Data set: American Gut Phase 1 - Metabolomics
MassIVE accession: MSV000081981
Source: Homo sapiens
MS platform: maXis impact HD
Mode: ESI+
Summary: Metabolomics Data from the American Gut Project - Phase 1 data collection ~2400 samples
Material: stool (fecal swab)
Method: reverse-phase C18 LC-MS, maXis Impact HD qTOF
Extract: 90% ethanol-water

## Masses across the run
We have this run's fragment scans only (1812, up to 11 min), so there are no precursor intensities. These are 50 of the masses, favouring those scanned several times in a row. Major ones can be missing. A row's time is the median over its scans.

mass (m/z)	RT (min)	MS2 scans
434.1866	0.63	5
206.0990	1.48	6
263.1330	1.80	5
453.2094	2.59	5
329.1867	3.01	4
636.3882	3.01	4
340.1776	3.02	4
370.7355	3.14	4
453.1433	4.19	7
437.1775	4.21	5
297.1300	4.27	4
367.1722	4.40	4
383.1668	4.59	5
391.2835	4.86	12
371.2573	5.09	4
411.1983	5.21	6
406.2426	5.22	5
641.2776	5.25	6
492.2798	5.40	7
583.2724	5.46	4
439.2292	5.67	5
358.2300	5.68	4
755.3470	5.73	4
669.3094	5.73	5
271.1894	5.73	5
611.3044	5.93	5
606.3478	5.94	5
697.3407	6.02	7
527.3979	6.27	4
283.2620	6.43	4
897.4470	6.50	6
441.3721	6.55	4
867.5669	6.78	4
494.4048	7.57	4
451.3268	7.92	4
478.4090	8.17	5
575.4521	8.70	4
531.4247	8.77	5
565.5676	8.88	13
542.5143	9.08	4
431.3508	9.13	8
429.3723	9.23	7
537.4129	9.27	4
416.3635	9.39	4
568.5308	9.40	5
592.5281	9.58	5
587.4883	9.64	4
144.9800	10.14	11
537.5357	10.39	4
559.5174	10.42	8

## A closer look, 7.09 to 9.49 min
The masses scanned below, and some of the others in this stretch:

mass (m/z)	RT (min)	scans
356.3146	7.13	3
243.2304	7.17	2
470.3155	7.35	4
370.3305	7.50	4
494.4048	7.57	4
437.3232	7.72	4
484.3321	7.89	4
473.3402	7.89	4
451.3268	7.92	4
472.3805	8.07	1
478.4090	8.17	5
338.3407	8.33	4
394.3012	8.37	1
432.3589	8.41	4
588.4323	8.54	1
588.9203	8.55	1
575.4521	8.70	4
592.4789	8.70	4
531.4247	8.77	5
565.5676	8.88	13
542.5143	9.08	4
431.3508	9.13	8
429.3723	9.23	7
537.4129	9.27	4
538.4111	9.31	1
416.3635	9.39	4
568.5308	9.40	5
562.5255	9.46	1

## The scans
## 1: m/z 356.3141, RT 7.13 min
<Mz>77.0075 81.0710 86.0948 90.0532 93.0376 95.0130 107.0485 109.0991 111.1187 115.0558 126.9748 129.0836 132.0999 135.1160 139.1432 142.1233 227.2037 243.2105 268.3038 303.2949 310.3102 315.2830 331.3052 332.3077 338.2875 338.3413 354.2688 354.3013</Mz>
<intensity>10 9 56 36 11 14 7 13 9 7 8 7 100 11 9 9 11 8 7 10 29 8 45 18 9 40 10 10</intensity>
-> Ion formula C21H42NO3+; adduct and structure open. Class: Carboxylic acids and derivatives.
Possible structures for C21H41NO3 [M+H]+ (probability): 3-methyl-2-(pentadecanoylamino)pentanoic acid, CCCCCCCCCCCCCCC(=O)NC(C(=O)O)C(C)CC, p=0.09; something else, p=0.91
Peak assignments: 310.3102: C20H40NO+ (CH2O2 lost); 243.2105: C18H27+; 135.1160: C10H15+; 132.0999: C6H14NO2+; 107.0485: C7H7O+; 95.0130: C5H3O2+; 86.0948: C5H12N+

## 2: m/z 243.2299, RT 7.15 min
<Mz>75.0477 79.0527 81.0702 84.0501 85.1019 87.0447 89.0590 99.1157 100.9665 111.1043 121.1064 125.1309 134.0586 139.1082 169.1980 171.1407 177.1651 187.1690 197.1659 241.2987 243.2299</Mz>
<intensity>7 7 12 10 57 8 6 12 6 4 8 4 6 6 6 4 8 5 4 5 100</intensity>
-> Ion formula C15H31O2+; adduct and structure open. This scan alone may not settle the call.

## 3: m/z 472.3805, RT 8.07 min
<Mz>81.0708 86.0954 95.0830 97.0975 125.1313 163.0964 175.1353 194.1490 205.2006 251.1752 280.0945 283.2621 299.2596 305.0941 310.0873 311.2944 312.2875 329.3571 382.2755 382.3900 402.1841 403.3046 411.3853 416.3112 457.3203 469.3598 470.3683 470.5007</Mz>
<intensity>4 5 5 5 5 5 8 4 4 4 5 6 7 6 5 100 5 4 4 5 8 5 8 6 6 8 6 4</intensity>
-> Low-mass fragments fit 86.0954 C5H12N+. Candidate ion formulas, none certain: C30H50NO3+ 0.21.

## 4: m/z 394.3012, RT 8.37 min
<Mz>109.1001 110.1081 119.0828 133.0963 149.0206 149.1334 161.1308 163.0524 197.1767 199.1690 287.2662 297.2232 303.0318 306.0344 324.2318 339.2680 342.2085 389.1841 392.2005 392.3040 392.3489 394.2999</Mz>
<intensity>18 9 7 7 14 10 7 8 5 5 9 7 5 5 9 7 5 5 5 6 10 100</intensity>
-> Low-mass fragments fit 161.1308 C12H17+, 109.1001 C8H13+.

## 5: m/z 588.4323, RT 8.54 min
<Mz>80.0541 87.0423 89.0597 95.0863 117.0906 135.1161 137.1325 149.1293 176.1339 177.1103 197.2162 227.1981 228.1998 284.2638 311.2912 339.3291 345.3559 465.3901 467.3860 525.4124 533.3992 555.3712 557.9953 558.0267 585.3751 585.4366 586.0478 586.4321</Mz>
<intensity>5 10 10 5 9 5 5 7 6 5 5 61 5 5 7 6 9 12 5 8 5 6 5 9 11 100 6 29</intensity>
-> Low-mass fragments fit 137.1325 C10H17+, 117.0906 C6H13O2+, 89.0597 C4H9O2+.

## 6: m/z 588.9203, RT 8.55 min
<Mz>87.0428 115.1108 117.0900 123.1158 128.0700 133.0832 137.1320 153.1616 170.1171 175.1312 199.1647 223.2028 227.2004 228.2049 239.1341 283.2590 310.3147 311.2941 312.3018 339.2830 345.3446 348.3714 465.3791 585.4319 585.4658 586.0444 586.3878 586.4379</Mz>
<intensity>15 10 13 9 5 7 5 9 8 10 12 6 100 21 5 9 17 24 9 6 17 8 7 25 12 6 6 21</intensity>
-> Low-mass fragments fit 170.1171 C9H16NO2+, 153.1616 C11H21+, 137.1320 C10H17+, 123.1158 C9H15+, 87.0428 C4H7O2+.

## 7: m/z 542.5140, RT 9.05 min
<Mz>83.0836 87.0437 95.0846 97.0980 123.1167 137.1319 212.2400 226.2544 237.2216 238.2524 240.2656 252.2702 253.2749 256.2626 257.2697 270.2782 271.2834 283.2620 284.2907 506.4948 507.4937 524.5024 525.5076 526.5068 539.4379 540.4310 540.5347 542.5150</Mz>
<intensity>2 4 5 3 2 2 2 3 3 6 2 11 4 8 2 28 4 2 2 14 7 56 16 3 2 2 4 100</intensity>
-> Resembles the [M+H]+ spectrum of Cer 34:0;O3 (m/z 556.5299); the precursor differs by -CH2. Formula C33H67NO4, [M+H]+. The link is tentative.
Peak assignments: 542.5150: C33H68NO4+ precursor; 524.5024: C33H66NO3+ (H2O lost); 270.2782: C17H36NO+; 240.2656: C16H34N+; 137.1319: C10H17+; 123.1167: C9H15+; 95.0846: C7H11+

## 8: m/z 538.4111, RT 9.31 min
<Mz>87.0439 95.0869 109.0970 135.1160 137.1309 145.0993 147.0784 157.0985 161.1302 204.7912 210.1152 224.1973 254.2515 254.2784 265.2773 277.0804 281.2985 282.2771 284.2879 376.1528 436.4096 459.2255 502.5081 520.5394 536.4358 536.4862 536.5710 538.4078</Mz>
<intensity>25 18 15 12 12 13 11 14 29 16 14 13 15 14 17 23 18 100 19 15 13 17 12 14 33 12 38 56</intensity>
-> Low-mass fragments fit 137.1309 C10H17+, 135.1160 C10H15+, 87.0439 C4H7O2+.

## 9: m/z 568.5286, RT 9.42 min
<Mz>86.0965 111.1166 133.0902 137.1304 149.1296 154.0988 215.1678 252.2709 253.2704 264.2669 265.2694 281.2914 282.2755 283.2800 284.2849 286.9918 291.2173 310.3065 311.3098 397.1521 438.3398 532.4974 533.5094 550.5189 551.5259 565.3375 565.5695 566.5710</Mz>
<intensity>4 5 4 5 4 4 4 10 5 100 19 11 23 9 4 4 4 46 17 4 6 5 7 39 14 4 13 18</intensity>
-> C35H70NO4+; most likely C35H69NO4 as [M+H]+. No structure assigned.
Peak assignments: 550.5189: C35H68NO3+ (H2O lost); 310.3065: C20H40NO+; 282.2755: C18H36NO+; 264.2669: C18H34N+; 111.1166: C8H15+; 86.0965: C5H12N+

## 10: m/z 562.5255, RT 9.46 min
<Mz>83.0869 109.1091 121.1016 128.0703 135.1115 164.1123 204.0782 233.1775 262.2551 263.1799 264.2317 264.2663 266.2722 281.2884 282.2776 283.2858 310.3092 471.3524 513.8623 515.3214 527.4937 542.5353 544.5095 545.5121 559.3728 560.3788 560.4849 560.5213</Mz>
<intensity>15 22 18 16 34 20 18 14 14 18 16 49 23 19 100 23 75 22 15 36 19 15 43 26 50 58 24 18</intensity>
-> Low-mass fragments fit 135.1115 C5H15N2O2+, 128.0703 C6H10NO2+.

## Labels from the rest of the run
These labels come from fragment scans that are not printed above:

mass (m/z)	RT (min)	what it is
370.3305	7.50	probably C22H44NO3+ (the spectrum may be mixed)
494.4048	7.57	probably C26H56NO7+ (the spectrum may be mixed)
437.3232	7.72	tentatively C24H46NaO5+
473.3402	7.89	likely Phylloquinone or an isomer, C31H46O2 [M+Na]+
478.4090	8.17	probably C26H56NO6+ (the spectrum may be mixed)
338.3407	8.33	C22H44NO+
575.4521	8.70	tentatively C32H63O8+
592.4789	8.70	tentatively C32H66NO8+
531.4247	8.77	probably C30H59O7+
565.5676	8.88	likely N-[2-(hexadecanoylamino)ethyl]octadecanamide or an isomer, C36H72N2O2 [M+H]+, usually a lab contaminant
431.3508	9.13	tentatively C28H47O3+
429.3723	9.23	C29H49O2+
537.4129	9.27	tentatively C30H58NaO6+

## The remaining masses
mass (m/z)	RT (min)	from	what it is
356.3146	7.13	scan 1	C21H42NO3+
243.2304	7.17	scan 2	probably C15H31O2+
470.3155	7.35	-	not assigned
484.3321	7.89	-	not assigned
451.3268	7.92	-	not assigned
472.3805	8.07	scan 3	not assigned
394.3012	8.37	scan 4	not assigned
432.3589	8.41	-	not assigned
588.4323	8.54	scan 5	not assigned
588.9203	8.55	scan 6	not assigned
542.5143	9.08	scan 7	probably C33H67NO4 [M+H]+
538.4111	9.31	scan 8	not assigned
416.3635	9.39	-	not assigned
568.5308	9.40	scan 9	probably C35H69NO4 [M+H]+
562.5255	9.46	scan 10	not assigned